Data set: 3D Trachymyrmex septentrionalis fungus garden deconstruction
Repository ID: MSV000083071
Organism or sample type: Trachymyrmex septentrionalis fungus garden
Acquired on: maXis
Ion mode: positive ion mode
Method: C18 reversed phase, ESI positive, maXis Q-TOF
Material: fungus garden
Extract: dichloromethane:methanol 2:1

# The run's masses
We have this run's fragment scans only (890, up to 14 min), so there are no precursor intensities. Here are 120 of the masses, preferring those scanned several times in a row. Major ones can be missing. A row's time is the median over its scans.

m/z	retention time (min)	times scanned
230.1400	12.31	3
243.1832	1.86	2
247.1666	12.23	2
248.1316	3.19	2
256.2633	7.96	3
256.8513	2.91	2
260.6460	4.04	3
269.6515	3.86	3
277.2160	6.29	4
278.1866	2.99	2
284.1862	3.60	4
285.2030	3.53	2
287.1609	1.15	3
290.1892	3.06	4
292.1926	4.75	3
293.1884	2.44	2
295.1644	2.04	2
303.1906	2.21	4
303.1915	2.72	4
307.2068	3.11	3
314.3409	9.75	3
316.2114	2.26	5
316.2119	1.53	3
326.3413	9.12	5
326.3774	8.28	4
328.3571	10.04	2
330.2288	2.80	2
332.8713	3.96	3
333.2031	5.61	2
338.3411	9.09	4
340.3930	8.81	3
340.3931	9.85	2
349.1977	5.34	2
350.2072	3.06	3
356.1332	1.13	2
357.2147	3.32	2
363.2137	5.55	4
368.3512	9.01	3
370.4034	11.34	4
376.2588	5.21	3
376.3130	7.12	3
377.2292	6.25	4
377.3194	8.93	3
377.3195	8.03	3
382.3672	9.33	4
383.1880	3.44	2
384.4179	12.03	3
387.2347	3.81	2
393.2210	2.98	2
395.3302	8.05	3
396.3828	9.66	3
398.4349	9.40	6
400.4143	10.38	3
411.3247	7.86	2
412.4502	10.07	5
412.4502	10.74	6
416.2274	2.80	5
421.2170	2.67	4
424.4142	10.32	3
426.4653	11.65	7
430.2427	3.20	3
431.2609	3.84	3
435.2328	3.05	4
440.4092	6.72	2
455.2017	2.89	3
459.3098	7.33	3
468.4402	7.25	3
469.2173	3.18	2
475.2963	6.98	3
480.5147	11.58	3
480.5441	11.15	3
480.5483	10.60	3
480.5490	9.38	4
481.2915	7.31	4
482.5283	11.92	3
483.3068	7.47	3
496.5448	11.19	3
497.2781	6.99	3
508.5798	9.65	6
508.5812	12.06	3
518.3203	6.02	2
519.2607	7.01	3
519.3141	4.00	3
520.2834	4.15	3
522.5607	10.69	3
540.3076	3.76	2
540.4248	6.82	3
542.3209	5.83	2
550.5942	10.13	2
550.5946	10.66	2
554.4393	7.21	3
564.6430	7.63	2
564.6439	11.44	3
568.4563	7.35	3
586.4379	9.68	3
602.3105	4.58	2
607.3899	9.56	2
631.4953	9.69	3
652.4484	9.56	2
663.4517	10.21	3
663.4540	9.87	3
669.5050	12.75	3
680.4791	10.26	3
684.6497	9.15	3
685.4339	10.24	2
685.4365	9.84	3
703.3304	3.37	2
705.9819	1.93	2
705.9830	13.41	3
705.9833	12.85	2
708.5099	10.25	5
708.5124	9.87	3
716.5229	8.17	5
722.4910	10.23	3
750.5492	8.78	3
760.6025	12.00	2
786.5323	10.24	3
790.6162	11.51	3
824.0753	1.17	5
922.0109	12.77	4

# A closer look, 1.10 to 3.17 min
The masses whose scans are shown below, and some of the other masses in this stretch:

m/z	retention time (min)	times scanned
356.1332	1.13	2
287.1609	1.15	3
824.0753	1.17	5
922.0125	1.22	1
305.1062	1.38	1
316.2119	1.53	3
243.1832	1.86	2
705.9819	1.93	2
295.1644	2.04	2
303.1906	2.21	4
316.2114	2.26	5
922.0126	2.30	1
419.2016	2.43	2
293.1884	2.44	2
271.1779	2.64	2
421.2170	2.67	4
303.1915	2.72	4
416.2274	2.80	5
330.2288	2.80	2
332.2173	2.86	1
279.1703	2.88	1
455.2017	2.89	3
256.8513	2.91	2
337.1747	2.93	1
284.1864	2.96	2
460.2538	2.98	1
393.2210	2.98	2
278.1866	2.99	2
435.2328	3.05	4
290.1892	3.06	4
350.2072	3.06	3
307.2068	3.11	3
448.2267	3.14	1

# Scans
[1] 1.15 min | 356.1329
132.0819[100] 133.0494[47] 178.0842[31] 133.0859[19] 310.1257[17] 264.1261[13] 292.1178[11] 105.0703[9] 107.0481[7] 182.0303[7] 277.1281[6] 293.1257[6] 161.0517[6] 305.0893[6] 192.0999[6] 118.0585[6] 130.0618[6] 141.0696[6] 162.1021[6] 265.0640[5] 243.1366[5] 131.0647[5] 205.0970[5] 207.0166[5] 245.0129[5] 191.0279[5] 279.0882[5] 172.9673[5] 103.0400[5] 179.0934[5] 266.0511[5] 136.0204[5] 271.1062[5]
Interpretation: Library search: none. Formula: undetermined. Precursor loses CH2O2 + H2O to 292.1178. Fragments with one fitting formula: 132.0819 C9H10N+, 105.0703 C8H9+.

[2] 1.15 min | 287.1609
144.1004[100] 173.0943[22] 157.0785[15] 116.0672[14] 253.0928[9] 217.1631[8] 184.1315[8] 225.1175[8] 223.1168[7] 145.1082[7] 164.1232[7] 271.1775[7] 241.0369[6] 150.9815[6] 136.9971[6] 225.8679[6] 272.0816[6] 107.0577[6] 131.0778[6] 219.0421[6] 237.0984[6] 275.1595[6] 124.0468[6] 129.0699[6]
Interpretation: Best ion formula, uncertain: C13H23N2O5+. A better scan would help confirm this. Much of the strong signal is not assigned to this ion.

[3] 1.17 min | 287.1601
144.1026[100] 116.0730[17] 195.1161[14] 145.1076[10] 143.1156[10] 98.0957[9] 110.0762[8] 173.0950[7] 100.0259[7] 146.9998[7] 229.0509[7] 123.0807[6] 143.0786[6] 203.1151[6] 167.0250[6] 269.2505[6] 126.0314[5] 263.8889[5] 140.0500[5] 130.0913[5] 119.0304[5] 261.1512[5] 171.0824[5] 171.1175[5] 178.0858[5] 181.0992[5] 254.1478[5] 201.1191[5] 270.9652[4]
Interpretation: C13H23N2O5+; most likely C13H22N2O5 as [M+H]+. No structure assigned. Confidence 0.84. Class: Carboxylic acids and derivatives.
Peak formulas, by exact mass: 178.0858 C10H12NO2+; 144.1026 C7H14NO2+ (C6H9NO3 lost); 140.0500 C10H6N+; 123.0807 C8H11O+ (C5H12N2O4 lost); 98.0957 C6H12N+ (C7H11NO5 lost)

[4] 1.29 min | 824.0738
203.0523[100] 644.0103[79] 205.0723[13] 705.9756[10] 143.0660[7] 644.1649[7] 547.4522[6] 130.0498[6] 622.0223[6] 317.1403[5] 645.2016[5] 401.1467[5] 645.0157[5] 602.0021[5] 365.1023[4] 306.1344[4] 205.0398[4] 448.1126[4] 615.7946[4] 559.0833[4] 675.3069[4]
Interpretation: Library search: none. Formula: undetermined. Precursor loses C6H12O6 to 644.0103. Fragments with one fitting formula: 130.0498 C5H8NO3+.

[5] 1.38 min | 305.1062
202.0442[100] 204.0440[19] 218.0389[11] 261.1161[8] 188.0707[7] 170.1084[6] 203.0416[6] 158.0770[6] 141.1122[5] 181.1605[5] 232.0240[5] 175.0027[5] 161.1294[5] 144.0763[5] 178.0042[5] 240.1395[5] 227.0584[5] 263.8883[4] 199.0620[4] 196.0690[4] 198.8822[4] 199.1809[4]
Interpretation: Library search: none. Tentative formulas, best first: C14H17N4O2S+ 0.32.

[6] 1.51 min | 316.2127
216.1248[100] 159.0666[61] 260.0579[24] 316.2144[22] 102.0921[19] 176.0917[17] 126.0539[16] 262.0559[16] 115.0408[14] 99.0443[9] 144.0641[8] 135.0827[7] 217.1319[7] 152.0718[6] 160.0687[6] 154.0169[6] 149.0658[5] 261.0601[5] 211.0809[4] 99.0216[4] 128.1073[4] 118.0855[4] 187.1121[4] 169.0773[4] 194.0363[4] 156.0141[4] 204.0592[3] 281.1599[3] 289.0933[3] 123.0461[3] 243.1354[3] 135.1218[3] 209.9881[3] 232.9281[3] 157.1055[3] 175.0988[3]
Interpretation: Tentatively COC(=O)CCC(=O)OCCN1C(C)(C)CC(O)CC1(C)C (C16H29NO5, [M+H]+). Confidence 0.59.
Candidates for C16H29NO5 [M+H]+, with the chance of each: 59% COC(=O)CCC(=O)OCCN1C(C)(C)CC(O)CC1(C)C; 41% none of these
Peak formulas, by exact mass: 316.2144 C16H30NO5+ precursor; 216.1248 C10H18NO4+ (C6H12O lost); 187.1121 C13H15O+; 176.0917 C7H14NO4+ (C9H16O lost); 159.0666 C7H11O4+ (C9H19NO lost); 152.0718 C8H10NO2+; 128.1073 C7H14NO+ (C9H16O4 lost); 102.0921 C5H12NO+; 99.0443 C5H7O2+

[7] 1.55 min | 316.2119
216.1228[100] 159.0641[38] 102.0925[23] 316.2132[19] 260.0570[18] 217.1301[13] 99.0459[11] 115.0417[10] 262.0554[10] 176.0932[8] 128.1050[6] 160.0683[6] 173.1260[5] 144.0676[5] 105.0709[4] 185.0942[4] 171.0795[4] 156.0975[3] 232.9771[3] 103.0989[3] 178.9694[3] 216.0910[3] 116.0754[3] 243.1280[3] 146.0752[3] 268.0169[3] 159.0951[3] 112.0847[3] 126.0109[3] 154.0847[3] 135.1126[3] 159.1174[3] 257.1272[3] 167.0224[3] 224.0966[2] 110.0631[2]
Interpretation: C16H30NO5+; most likely C16H29NO5 as [M+H]+. No structure assigned. A better scan would help confirm this. Confidence 0.74.
Candidates for C16H29NO5 [M+H]+, with the chance of each: 15% COC(=O)CCC(=O)OCCN1C(C)(C)CC(O)CC1(C)C; 7% C=C(CC(=O)OC)OOCCN1C(C)(C)CC(O)CC1(C)C; 78% none of these
Peak formulas, by exact mass: 316.2132 C16H30NO5+ precursor; 216.1228 C10H18NO4+ (C6H12O lost); 176.0932 C7H14NO4+ (C9H16O lost); 102.0925 C5H12NO+

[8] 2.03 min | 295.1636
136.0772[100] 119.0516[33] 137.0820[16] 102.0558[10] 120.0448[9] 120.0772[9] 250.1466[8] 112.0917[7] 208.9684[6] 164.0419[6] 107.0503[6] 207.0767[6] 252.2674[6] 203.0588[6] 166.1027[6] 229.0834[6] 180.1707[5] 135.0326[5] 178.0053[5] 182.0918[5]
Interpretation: C15H23N2O4+; most likely C15H22N2O4 as [M+H]+. No structure assigned. Confidence 0.87. Class: Carboxylic acids and derivatives.
Peak formulas, by exact mass: 207.0767 C10H11N2O3+ (C5H12O lost); 136.0772 C8H10NO+ (C7H13NO3 lost); 120.0448 C7H6NO+ (C8H17NO3 lost); 107.0503 C7H7O+ (C8H16N2O3 lost); 102.0558 C4H8NO2+ (C11H15NO2 lost)

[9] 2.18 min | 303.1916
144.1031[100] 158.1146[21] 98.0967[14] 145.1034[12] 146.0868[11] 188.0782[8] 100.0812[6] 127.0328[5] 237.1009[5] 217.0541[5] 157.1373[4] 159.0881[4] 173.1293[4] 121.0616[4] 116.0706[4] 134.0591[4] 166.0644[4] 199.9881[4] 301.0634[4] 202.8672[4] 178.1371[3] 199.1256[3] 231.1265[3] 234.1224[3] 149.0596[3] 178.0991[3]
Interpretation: C14H27N2O5+; most likely C14H26N2O5 as [M+H]+. No structure assigned. A better scan would help confirm this. Confidence 0.77.
Peak formulas, by exact mass: 173.1293 C8H17N2O2+ (C6H10O3 lost); 144.1031 C7H14NO2+ (C7H13NO3 lost); 98.0967 C6H12N+

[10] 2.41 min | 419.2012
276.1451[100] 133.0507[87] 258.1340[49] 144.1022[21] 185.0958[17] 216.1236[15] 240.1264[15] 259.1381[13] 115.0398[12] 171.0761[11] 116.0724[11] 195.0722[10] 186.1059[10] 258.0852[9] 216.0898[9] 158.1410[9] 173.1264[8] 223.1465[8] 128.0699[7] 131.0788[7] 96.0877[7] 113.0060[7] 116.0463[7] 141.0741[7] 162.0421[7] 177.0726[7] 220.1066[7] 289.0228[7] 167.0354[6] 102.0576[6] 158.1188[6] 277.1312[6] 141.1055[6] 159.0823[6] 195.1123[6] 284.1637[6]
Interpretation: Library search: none. Formula: undetermined. Precursor loses C8H13NO5 to 216.1236. Fragments with one fitting formula: 158.1188 C8H16NO2+, 115.0398 C5H7O3+.

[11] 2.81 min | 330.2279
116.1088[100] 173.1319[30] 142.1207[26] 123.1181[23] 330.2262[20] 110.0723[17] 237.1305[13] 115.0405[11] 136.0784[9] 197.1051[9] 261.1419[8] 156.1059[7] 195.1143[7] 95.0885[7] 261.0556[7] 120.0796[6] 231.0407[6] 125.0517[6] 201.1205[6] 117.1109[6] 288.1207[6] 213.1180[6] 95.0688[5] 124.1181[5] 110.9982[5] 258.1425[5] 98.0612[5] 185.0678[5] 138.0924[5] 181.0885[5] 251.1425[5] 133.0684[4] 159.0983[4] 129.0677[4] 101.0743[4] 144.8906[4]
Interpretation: The ion is C17H32NO5+. A better scan would help confirm this. Much of the strong signal is not assigned to this ion.

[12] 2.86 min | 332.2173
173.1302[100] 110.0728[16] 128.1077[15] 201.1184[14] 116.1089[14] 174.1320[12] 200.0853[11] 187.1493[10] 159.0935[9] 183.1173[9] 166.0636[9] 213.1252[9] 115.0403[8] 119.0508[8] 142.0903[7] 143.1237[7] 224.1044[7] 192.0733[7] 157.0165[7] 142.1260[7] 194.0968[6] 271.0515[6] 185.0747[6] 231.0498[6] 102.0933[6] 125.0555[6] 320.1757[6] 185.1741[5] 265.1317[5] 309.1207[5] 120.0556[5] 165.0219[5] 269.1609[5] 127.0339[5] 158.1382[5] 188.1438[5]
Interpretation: The ion is C15H30N3O5+. A better scan would help confirm this. Confidence 0.92.
Candidates for C15H29N3O5 [M+H]+, with the chance of each: 12% Ser-Leu-Leu, CC(C)CC(NC(=O)C(CC(C)C)NC(=O)C(N)CO)C(=O)O; 8% Thr-Val-Leu, CC(C)CC(NC(=O)C(NC(=O)C(N)C(C)O)C(C)C)C(=O)O; 6% Ser-Ile-Ile, CCC(C)C(NC(=O)C(NC(=O)C(N)CO)C(C)CC)C(=O)O; 4% Ser-Leu-Ile, CCC(C)C(NC(=O)C(CC(C)C)NC(=O)C(N)CO)C(=O)O; 3% Ser-Ile-Leu, CCC(C)C(NC(=O)C(N)CO)C(=O)NC(CC(C)C)C(=O)O; 67% none of these
Peak formulas, by exact mass: 213.1252 C10H17N2O3+ (C5H13NO2 lost); 188.1438 C13H18N+; 187.1493 C14H19+; 183.1173 C14H15+; 173.1302 C8H17N2O2+ (C7H13NO3 lost); 128.1077 C7H14NO+; 125.0555 C2H9N2O4+; 120.0556 C6H6N3+; 115.0403 C5H7O3+

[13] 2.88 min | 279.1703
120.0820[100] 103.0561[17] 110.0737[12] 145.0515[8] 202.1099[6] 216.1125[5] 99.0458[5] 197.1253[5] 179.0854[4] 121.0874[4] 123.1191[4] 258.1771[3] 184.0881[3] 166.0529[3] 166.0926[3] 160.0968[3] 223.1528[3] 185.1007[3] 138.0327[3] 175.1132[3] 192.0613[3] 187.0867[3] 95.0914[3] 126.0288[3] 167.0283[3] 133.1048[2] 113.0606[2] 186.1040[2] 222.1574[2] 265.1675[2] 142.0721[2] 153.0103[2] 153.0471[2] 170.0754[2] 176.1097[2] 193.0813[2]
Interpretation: C15H23N2O3+; most likely C15H22N2O3 as [M+H]+. No structure assigned. Confidence 0.98. Class: Carboxylic acids and derivatives.
Peak formulas, by exact mass: 179.0854 C14H11+; 120.0820 C8H10N+ (C7H13NO3 lost)

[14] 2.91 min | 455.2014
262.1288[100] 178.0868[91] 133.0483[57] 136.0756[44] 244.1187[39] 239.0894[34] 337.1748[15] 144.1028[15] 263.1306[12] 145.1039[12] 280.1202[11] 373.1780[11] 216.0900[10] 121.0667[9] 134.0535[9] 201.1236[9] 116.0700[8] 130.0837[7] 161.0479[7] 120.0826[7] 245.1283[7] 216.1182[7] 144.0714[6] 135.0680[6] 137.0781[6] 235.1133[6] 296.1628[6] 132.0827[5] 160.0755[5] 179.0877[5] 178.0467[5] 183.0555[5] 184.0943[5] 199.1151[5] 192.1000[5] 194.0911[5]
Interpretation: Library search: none. Formula: undetermined. Fragments with one fitting formula: 144.1028 C7H14NO2+, 116.0700 C5H10NO2+.

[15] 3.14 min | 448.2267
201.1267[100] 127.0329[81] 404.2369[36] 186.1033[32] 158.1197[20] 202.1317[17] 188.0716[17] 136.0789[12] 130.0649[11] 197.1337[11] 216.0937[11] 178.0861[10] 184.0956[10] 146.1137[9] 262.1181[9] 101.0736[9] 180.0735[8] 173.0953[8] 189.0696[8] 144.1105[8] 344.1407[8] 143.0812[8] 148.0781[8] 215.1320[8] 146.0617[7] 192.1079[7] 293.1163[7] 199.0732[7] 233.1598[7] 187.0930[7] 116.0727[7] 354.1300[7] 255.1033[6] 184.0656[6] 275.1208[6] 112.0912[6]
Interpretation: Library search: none. Tentative formulas, best first: C23H34N3O4S+ 0.08. Precursor loses CO2 to 404.2369. Fragments with one fitting formula: 130.0649 C9H8N+.

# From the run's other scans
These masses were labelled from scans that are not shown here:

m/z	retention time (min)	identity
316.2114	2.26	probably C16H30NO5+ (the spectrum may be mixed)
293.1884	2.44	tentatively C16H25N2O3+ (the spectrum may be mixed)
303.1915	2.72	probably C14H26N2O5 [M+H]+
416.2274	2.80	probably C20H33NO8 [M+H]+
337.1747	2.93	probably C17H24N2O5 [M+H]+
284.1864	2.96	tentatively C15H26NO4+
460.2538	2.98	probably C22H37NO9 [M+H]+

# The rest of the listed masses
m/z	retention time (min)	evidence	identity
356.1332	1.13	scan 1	not assigned
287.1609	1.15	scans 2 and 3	probably C13H22N2O5 [M+H]+
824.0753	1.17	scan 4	not assigned
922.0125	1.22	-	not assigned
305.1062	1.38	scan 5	not assigned
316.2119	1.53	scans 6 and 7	tentatively COC(=O)CCC(=O)OCCN1C(C)(C)CC(O)CC1(C)C, C16H29NO5 [M+H]+, usually a lab contaminant
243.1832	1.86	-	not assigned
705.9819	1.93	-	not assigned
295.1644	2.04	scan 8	probably C15H22N2O4 [M+H]+
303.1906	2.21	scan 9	probably C14H26N2O5 [M+H]+
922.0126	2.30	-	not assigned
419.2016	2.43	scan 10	not assigned
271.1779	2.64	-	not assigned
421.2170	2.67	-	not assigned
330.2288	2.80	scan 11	probably C17H32NO5+ (the spectrum may be mixed)
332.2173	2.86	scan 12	probably C15H30N3O5+
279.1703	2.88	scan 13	probably C15H22N2O3 [M+H]+
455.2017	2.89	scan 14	not assigned
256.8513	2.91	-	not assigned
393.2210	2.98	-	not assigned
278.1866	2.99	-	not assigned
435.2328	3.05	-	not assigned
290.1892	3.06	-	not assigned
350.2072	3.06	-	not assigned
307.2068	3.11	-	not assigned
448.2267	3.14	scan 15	not assigned